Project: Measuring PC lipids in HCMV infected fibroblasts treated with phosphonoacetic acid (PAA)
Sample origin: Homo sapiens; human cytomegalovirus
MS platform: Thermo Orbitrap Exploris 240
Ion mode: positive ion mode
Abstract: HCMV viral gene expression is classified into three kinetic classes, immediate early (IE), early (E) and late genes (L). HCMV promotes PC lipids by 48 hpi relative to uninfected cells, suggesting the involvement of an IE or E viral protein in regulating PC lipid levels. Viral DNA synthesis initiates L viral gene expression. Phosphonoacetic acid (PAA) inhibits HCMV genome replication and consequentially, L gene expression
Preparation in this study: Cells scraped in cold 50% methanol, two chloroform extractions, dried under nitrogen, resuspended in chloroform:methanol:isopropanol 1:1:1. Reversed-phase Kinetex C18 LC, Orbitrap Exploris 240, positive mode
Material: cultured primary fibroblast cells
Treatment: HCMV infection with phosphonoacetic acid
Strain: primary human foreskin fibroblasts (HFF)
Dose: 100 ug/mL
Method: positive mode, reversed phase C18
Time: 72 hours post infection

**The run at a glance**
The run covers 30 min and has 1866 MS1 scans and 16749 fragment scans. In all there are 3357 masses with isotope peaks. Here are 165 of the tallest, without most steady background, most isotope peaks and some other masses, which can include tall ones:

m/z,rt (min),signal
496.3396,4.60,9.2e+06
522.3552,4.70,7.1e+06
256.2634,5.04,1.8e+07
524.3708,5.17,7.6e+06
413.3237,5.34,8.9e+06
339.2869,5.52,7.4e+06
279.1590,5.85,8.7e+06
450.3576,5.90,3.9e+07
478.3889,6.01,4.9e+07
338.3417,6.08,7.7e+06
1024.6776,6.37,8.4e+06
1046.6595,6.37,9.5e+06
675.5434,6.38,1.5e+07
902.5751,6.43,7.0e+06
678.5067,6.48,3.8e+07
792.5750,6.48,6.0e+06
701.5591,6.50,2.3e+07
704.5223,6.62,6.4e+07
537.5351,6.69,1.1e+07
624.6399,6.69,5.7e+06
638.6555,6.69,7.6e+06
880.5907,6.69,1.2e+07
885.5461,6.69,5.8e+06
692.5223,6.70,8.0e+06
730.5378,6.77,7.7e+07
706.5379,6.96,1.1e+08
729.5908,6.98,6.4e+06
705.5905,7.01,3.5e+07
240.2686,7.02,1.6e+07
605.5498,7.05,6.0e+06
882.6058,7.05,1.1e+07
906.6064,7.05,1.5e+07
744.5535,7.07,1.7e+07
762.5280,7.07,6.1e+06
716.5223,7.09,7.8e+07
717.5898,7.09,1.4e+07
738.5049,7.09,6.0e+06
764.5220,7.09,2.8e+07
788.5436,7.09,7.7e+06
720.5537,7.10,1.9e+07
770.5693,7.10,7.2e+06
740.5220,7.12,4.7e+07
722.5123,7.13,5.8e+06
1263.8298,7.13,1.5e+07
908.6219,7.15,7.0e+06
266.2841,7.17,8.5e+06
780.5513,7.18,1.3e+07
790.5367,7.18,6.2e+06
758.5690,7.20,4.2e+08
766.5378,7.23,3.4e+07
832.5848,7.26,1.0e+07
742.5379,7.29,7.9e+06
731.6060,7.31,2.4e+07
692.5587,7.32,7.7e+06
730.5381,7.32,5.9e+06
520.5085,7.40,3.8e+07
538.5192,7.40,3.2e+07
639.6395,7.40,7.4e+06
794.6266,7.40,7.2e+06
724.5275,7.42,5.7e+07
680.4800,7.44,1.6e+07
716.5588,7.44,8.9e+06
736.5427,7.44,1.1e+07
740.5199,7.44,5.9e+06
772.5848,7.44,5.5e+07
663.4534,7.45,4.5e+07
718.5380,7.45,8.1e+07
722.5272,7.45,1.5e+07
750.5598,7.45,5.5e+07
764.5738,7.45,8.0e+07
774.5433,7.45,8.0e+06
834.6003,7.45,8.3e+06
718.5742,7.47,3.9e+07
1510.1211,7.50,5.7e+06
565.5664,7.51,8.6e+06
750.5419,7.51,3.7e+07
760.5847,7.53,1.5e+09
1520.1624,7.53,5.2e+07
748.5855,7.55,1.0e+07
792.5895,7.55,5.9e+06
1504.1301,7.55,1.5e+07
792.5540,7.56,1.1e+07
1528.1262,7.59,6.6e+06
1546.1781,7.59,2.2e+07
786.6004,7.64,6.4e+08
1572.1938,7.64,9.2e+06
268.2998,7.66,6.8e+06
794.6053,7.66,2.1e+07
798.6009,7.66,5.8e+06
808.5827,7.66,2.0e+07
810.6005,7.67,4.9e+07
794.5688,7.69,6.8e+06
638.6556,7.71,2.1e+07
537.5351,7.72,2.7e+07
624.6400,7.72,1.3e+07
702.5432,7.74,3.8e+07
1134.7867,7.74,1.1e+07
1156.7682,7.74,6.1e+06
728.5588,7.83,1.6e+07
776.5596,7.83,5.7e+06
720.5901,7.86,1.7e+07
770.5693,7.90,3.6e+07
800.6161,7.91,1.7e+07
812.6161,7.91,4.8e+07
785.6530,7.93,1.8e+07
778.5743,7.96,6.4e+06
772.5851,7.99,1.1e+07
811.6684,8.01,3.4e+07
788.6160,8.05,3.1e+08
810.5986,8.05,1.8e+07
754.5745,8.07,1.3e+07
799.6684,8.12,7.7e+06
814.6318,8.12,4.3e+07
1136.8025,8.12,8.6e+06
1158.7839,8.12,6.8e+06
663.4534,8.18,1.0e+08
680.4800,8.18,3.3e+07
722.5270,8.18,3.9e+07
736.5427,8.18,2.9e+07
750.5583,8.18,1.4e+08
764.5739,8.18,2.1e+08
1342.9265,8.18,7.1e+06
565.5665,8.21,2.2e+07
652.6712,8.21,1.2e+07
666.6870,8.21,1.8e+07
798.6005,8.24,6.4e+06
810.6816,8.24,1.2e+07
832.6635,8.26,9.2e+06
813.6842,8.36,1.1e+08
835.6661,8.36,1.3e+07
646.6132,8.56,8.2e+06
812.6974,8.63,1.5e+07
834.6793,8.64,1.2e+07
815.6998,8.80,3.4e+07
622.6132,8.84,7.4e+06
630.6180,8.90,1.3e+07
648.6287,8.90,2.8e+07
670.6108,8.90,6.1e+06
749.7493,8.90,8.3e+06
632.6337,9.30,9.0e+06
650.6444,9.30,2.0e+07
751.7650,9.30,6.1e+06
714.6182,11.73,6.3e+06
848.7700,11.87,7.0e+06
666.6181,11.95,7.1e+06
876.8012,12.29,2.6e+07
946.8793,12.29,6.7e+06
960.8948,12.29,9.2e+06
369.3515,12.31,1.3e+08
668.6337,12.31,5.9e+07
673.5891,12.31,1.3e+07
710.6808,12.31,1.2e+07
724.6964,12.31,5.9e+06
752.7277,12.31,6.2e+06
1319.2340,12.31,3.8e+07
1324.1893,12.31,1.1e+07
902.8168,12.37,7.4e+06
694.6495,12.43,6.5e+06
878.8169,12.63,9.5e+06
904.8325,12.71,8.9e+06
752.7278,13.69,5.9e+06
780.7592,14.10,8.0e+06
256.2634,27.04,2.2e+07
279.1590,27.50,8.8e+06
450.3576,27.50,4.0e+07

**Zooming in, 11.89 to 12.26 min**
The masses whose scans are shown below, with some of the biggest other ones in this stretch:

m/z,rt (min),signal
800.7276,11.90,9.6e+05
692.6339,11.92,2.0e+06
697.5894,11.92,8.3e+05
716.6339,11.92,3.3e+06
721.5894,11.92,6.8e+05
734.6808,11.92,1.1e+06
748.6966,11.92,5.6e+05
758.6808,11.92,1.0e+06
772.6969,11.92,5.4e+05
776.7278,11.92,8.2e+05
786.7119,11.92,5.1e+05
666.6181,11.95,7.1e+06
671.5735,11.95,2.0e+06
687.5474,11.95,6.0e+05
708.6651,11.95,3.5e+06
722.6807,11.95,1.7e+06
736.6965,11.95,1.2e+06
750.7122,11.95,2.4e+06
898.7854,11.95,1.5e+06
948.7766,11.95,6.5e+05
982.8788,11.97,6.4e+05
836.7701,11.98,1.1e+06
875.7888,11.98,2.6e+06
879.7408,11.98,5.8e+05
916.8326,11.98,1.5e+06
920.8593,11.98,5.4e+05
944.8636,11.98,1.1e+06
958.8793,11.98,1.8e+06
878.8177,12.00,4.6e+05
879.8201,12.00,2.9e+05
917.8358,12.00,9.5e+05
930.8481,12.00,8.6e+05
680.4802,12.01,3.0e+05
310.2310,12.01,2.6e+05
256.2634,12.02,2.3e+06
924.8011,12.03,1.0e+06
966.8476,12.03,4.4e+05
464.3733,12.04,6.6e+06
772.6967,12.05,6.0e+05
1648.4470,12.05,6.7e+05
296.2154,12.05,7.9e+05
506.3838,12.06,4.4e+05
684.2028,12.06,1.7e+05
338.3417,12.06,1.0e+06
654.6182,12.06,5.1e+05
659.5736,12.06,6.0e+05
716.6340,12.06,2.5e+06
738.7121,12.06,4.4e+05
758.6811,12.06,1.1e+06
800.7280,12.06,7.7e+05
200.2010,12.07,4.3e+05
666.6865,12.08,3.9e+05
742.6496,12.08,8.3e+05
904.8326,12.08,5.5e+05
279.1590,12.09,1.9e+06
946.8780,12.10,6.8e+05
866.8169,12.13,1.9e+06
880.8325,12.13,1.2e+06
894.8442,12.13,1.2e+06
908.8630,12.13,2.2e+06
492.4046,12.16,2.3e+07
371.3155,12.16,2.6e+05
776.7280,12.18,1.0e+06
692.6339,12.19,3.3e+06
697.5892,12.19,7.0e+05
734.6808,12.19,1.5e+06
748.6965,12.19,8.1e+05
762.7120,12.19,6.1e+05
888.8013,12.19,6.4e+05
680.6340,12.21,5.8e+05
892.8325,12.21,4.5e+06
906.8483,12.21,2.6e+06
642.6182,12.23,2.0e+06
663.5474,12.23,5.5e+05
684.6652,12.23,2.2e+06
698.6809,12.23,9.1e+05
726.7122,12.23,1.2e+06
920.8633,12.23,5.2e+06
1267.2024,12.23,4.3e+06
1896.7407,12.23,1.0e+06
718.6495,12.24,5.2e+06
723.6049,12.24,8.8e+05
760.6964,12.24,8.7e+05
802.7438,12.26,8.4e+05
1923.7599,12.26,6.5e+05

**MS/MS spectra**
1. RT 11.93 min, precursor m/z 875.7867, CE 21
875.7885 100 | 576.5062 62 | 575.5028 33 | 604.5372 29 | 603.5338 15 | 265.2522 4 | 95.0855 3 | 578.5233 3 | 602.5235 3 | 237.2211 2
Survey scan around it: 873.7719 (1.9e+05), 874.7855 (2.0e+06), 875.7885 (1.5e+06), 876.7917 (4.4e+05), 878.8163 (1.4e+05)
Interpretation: Ion formula C55H104NO6+; adduct and structure open. What was isolated is the M+1 isotope of that ion.

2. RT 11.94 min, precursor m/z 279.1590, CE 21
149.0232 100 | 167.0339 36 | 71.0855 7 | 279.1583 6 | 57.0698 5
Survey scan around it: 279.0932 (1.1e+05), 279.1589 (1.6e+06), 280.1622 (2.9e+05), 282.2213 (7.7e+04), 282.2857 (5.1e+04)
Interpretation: Tentatively MEHP, CCCCC(CC)COC(=O)c1ccccc1C(=O)O (C16H22O4, [M+H]+). Confidence 0.67. Class: Benzene and substituted derivatives.
Possible structures for C16H22O4 [M+H]+ (probability): MEHP, CCCCC(CC)COC(=O)c1ccccc1C(=O)O: 67%; Octyl hydrogen phthalate, CCCCCCCCOC(=O)c1ccccc1C(=O)O: 4%; other: 29%
Fragment ions: 57.0698 = C4H9+; 71.0855 = C5H11+; 149.0232 = C8H5O3+ loss of C8H18O; 167.0339 = C8H7O4+ loss of C8H16; 279.1583 = precursor

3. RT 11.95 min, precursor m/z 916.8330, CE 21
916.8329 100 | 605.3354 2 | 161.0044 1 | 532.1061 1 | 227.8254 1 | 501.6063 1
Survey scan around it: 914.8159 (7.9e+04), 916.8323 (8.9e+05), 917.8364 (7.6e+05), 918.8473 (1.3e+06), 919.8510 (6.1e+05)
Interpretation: Tentative composition C58H110NO6+. A better scan would help confirm this.

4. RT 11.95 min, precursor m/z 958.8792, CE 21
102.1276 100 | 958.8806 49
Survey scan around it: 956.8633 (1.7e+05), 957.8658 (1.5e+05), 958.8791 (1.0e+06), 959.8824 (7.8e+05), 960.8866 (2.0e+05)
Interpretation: Tentative composition C61H116NO6+. Confidence 0.67.

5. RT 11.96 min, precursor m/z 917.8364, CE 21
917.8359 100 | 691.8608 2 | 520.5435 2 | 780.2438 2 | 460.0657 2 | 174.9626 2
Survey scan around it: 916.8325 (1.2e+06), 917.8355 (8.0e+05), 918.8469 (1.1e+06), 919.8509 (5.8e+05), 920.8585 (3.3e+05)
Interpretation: Tentative composition C58H110NO6+. What was isolated is the M+1 isotope of that ion.

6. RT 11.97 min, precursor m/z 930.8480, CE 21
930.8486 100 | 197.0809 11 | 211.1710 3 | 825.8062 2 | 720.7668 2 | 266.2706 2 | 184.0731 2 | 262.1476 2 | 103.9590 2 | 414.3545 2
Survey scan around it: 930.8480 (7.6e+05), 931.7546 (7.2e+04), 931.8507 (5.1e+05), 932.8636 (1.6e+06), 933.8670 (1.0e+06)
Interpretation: Tentative composition C59H112NO6+.

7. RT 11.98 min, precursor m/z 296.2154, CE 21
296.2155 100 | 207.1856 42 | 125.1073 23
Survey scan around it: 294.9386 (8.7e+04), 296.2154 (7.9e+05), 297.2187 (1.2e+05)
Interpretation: Ranked ion formulas (unconfirmed): C16H30N3S+, score 0.85. Top candidate: [M+H]+ of C16H29N3S. Under C16H30N3S+: fragments: 207.1856 C13H23N2+, 125.1073 C7H13N2+.

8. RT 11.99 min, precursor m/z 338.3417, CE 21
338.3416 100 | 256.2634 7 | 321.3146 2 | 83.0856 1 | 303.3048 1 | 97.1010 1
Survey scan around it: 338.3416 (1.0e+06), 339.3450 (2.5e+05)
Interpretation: C22H44NO+; most likely C22H43NO as [M+H]+. No structure assigned. Confidence 0.75.
Possible structures for C22H43NO [M+H]+ (probability): N-cyclohexylhexadecanamide, CCCCCCCCCCCCCCCC(=O)NC1CCCCC1: 11%; other: 89%
Fragment ions: 83.0856 = C6H11+; 97.1010 = C7H13+; 256.2634 = C16H34NO+ loss of C6H10; 303.3048 = C22H39+ loss of H2O + NH3; 321.3146 = C22H41O+ loss of NH3; 338.3416 = precursor

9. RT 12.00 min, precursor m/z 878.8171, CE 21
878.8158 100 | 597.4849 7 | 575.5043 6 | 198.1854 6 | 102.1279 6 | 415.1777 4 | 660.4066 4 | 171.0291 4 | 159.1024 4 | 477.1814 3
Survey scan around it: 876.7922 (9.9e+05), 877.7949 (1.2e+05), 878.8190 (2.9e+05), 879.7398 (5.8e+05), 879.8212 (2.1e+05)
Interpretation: Tentative composition C55H108NO6+. A better scan would help confirm this.

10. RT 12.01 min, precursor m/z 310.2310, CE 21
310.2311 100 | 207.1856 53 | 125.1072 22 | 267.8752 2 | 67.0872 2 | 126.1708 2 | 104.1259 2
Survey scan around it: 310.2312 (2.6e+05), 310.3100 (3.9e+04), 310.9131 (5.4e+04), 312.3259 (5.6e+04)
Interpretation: Tentatively N,N'-dicyclohexylthiomorpholine-4-carboximidamide, C1CCC(N=C(NC2CCCCC2)N2CCSCC2)CC1 (C17H31N3S, [M+H]+). A better scan would help confirm this. Confidence 0.52.
Possible structures for C17H31N3S [M+H]+ (probability): N,N'-dicyclohexylthiomorpholine-4-carboximidamide, C1CCC(N=C(NC2CCCCC2)N2CCSCC2)CC1: 52%; other: 48%
Fragment ions: 125.1072 = C7H13N2+ loss of C10H19NS; 207.1856 = C13H23N2+ loss of C4H9NS; 310.2311 = precursor

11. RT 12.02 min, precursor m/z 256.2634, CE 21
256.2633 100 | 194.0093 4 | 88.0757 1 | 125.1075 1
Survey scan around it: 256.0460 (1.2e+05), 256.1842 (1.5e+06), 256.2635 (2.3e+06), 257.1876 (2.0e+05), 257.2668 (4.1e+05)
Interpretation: Ion formula C16H34NO+; adduct and structure open. Possibly formed in the source.

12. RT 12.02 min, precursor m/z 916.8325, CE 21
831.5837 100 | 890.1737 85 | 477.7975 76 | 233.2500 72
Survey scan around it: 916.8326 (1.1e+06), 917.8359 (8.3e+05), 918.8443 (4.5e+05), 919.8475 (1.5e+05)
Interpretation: Tentative composition C58H110NO6+. Some main peaks are unassigned, so the spectrum may be mixed.

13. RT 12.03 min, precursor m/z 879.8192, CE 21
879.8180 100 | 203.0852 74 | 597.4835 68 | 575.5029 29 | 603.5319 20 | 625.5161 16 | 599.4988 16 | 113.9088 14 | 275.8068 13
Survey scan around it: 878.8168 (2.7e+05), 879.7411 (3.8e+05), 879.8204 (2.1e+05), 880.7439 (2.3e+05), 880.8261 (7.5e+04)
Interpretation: Tentative composition C55H108NO6+. What was isolated is the M+1 isotope of that ion. The spectrum may be mixed.

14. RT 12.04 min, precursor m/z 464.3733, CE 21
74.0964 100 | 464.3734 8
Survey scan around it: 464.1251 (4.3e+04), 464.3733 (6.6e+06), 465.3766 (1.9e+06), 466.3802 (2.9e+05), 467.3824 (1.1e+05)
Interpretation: Tentative composition C28H50NO4+. Confidence 0.71.
Fragment ions: 74.0964 = C4H12N+; 464.3734 = precursor

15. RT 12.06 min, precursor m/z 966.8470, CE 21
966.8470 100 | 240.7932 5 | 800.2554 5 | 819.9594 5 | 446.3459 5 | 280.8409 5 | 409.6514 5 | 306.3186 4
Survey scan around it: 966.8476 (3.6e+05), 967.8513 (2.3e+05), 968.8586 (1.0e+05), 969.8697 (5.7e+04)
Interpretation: Tentative composition C62H112NO6+. A better scan would help confirm this.

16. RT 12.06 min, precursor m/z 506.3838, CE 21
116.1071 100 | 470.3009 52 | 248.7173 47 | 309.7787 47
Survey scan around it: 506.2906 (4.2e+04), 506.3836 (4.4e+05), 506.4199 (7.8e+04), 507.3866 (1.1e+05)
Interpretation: Tentative composition C30H52NO5+.

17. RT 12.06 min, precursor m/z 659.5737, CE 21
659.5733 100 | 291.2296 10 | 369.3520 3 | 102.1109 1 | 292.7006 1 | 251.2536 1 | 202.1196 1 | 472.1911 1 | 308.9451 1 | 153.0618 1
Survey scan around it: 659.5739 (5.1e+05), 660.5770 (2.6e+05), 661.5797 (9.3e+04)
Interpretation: Tentatively the lipid CE 17:1 (C44H76O2, [M+Na]+). Another ion of the same compound would help confirm this. Confidence 0.69.
Fragment ions: 291.2296 = C17H32NaO2+; 369.3520 = C27H45+; 659.5733 = precursor

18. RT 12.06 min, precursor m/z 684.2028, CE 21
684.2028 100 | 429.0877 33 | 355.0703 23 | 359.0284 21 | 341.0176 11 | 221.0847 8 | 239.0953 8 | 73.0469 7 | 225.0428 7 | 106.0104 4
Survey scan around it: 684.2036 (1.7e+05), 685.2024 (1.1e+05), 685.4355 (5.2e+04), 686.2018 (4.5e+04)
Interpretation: Reads as siloxane background ion. Confidence 0.95.

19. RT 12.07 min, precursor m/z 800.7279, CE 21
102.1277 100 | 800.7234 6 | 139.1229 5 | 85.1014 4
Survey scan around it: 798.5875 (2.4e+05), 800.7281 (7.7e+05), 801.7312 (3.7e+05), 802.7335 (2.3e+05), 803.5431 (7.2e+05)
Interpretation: Unassigned.

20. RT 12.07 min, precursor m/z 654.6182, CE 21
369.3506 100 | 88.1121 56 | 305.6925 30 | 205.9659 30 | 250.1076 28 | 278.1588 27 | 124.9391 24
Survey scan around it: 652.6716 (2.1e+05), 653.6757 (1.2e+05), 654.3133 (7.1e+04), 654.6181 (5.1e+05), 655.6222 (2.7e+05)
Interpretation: Elutes with scan 17, and the two masses fit one molecule, C44H76O2, as [M+Na]+ there and [M+NH4]+ here. So this ion is probably C44H80NO2+.
Fragment ions: 369.3506 = C27H45+

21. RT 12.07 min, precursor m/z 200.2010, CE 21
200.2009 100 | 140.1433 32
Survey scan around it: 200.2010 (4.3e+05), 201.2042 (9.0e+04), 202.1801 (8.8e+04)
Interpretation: C12H26NO+; most likely C12H25NO as [M+H]+. No structure assigned. Confidence 0.88.
Fragment ions: 140.1433 = C9H18N+ loss of C3H8O; 200.2009 = precursor

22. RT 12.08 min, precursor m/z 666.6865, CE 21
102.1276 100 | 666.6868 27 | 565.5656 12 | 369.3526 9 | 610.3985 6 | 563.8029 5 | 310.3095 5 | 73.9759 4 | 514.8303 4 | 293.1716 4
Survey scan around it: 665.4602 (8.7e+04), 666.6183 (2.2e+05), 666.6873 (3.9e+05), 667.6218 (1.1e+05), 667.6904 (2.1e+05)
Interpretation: Ranked ion formulas (unconfirmed): C42H88N3O2+, score 0.14.

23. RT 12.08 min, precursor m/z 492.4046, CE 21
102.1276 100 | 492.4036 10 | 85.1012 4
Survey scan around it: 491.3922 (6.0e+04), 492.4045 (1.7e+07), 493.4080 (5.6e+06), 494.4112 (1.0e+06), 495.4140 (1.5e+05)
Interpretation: Tentative composition C30H54NO4+. Confidence 0.68.
Fragment ions: 102.1276 = C6H16N+; 492.4036 = precursor

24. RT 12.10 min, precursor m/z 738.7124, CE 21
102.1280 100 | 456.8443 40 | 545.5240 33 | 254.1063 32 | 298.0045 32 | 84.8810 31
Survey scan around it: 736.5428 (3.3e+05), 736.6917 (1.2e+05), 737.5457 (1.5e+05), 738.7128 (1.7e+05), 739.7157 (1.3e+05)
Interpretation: Tentative composition C50H92NO2+.

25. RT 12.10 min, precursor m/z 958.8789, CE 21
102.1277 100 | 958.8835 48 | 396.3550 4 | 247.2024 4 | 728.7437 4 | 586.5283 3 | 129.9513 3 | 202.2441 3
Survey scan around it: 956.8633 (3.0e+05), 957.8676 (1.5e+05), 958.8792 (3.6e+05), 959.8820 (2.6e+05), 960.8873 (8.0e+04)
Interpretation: Tentative composition C61H116NO6+. A better scan would help confirm this. Confidence 0.72.

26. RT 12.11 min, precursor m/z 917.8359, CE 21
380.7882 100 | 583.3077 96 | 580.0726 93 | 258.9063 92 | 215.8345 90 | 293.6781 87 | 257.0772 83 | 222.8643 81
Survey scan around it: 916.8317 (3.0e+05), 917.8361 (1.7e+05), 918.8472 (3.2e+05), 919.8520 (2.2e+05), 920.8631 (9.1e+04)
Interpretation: Tentative composition C58H110NO6+. What was isolated is the M+1 isotope of that ion.

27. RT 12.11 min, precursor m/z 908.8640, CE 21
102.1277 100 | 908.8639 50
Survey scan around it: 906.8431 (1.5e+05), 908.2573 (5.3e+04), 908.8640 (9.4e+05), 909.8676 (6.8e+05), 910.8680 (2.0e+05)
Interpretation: Ion formula C57H114NO6+; adduct and structure open. Confidence 0.98. Class: Glycerolipids. A better scan would help confirm this.

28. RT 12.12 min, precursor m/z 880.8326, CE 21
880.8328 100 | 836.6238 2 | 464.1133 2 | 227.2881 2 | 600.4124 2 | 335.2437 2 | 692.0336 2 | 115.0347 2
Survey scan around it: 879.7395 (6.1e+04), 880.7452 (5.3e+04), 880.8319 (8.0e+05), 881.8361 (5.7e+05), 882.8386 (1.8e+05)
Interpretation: Tentative composition C55H110NO6+. A better scan would help confirm this.

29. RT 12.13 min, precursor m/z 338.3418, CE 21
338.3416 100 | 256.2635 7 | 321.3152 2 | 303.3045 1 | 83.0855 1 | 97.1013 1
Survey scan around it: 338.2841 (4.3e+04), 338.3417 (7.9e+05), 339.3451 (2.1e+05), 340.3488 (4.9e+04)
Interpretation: C22H44NO+; most likely C22H43NO as [M+H]+. No structure assigned. Confidence 0.75.
Possible structures for C22H43NO [M+H]+ (probability): N-cyclohexylhexadecanamide, CCCCCCCCCCCCCCCC(=O)NC1CCCCC1: 11%; other: 89%
Fragment ions: 83.0855 = C6H11+; 97.1013 = C7H13+; 256.2635 = C16H34NO+ loss of C6H10; 303.3045 = C22H39+ loss of H2O + NH3; 321.3152 = C22H41O+ loss of NH3; 338.3416 = precursor

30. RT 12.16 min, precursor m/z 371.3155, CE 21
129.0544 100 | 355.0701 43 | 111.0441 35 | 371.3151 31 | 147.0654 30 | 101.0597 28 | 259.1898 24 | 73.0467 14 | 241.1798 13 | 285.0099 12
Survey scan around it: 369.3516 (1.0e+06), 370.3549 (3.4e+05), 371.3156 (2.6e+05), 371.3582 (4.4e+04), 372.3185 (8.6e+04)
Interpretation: Likely Di(2-ethylhexyl) adipate, CCCCC(CC)COC(=O)CCCCC(=O)OCC(CC)CCCC (C22H42O4, [M+H]+). Confidence 0.72. Class: Fatty Acyls.
Possible structures for C22H42O4 [M+H]+ (probability): Di(2-ethylhexyl) adipate, CCCCC(CC)COC(=O)CCCCC(=O)OCC(CC)CCCC: 72%; Dioctyl adipate, CCCCCCCCOC(=O)CCCCC(=O)OCCCCCCCC: 7%; other: 21%
Fragment ions: 101.0597 = C5H9O2+; 111.0441 = C6H7O2+; 129.0544 = C6H9O3+; 147.0654 = C6H11O4+; 241.1798 = C14H25O3+ (piece *C(=O)CCCCC(=O)OCC(CC)CCCC); 259.1898 = C14H27O4+ (piece *OC(=O)CCCCC(=O)OCC(CC)CCCC); 371.3151 = precursor

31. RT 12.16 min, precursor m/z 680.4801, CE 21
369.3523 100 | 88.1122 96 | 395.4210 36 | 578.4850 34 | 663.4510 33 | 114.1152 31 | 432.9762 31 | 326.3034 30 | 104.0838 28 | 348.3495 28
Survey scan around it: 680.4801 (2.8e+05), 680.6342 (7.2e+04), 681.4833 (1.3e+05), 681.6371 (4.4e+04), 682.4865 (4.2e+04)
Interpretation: Ion formula C42H67NO4P+; adduct and structure open. Another ion of the same compound would help confirm this.

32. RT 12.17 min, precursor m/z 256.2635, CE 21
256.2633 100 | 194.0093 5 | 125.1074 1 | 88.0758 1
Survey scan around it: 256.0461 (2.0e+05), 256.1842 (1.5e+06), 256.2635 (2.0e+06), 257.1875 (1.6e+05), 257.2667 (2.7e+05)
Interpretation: Ion formula C16H34NO+; adduct and structure open. Possibly formed in the source.

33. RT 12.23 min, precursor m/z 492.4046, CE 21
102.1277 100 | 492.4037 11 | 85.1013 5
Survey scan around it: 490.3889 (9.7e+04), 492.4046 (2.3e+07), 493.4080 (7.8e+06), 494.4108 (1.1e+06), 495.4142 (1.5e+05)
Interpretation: Tentative composition C30H54NO4+. A better scan would help confirm this. Confidence 0.80.
Fragment ions: 85.1013 = C6H13+; 492.4037 = precursor

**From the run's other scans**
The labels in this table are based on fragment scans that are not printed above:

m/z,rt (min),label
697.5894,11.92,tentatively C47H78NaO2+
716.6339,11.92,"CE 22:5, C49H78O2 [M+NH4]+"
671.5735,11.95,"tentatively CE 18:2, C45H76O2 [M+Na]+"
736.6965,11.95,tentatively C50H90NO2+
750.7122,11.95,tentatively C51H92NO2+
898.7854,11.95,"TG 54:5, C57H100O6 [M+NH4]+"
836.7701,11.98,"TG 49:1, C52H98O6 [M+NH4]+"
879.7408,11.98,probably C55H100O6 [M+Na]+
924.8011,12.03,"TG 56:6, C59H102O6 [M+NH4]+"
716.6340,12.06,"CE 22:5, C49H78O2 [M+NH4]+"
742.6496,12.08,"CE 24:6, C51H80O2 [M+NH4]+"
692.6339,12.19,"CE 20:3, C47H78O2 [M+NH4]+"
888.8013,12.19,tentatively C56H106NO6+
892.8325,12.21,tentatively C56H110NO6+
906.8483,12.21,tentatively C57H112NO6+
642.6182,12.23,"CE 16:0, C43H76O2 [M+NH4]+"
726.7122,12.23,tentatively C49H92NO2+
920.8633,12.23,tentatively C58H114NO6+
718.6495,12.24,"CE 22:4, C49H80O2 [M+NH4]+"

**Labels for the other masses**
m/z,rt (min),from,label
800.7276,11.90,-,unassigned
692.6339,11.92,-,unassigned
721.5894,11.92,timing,probably [M+Na]+ of the molecule that gives 716.6339 (CE 22:5)
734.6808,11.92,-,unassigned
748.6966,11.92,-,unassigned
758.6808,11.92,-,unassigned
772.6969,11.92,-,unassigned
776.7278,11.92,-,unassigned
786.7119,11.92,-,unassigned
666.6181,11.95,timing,probably [M+NH4]+ of the molecule that gives 671.5735 (tentatively CE 18:2)
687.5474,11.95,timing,probably [M+K]+ of the molecule that gives 671.5735 (tentatively CE 18:2)
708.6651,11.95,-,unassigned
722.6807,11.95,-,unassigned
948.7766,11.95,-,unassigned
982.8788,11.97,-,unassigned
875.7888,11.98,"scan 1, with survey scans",probably an isotope peak of 874.7856
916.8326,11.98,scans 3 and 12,tentatively C58H110NO6+
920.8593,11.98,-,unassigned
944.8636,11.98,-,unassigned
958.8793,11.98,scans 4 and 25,tentatively C61H116NO6+
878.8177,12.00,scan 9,tentatively C55H108NO6+
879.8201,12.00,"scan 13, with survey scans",probably an isotope peak of 878.8177
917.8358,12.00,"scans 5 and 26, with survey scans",probably an isotope peak of 916.8326
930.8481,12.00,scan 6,tentatively C59H112NO6+
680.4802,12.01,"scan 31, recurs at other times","probably C42H67NO4P+ (perhaps background, or a peak's tail)"
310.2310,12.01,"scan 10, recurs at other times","tentatively N,N'-dicyclohexylthiomorpholine-4-carboximidamide, C17H31N3S [M+H]+ (perhaps background, or a peak's tail)"
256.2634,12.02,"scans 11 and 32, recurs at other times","probably C16H34NO+ (perhaps background, or a peak's tail)"
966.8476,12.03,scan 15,tentatively C62H112NO6+
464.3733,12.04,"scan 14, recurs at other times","tentatively C28H50NO4+ (perhaps background, or a peak's tail)"
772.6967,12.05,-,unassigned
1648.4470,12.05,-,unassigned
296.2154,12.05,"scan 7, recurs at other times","unassigned (perhaps background, or a peak's tail)"
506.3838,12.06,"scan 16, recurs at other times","tentatively C30H52NO5+ (perhaps background, or a peak's tail)"
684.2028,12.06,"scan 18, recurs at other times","probably a siloxane background ion (perhaps background, or a peak's tail)"
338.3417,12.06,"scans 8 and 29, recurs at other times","probably C22H43NO [M+H]+ (perhaps background, or a peak's tail)"
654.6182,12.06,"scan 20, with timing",probably [M+NH4]+ of the molecule that gives 659.5736 (tentatively CE 17:1)
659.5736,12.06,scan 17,"tentatively CE 17:1, C44H76O2 [M+Na]+"
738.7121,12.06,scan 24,tentatively C50H92NO2+
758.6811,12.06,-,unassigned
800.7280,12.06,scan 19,unassigned
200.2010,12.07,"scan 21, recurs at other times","probably C12H25NO [M+H]+ (perhaps background, or a peak's tail)"
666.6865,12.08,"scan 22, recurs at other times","unassigned (perhaps background, or a peak's tail)"
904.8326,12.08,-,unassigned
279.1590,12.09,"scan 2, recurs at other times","tentatively MEHP, C16H22O4 [M+H]+, usually a lab contaminant (perhaps background, or a peak's tail)"
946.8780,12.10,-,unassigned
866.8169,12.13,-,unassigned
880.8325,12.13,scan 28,tentatively C55H110NO6+
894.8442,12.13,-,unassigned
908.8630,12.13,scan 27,probably C57H114NO6+
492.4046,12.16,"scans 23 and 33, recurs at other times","tentatively C30H54NO4+ (perhaps background, or a peak's tail)"
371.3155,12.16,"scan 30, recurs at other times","likely Di(2-ethylhexyl) adipate, C22H42O4 [M+H]+, usually a lab contaminant (perhaps background, or a peak's tail)"
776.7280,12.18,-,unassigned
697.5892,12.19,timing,probably [M+Na]+ of the molecule that gives 692.6339 (CE 20:3)
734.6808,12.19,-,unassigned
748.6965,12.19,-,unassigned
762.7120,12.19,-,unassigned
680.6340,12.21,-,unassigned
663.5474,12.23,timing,probably [M+K]+ of the molecule that gives 642.6182 (CE 16:0)
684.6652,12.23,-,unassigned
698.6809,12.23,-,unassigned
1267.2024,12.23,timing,probably [2M+NH4]+ of the molecule that gives 642.6182 (CE 16:0)
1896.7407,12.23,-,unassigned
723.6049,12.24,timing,probably [M+Na]+ of the molecule that gives 718.6495 (CE 22:4)
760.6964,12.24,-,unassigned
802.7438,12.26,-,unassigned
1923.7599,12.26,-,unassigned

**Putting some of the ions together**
- At 11.92 min, 2 masses probably come from one molecule, CE 22:5 (C49H78O2): 716.6339 [M+NH4]+ and 721.5894 [M+Na]+.
- At 11.95 min, 3 masses probably come from one molecule, tentatively CE 18:2 (C45H76O2): 671.5735 [M+Na]+, 666.6181 [M+NH4]+ and 687.5474 [M+K]+.
- At 12.06 min, 2 masses probably come from one molecule, tentatively CE 17:1 (C44H76O2): 659.5736 [M+Na]+ and 654.6182 [M+NH4]+.
- At 12.19 min, 2 masses probably come from one molecule, CE 20:3 (C47H78O2): 692.6339 [M+NH4]+ and 697.5892 [M+Na]+.
- At 12.23 min, 3 masses probably come from one molecule, CE 16:0 (C43H76O2): 642.6182 [M+NH4]+, 663.5474 [M+K]+ and 1267.2024 [2M+NH4]+.
- At 12.24 min, 2 masses probably come from one molecule, CE 22:4 (C49H80O2): 718.6495 [M+NH4]+ and 723.6049 [M+Na]+.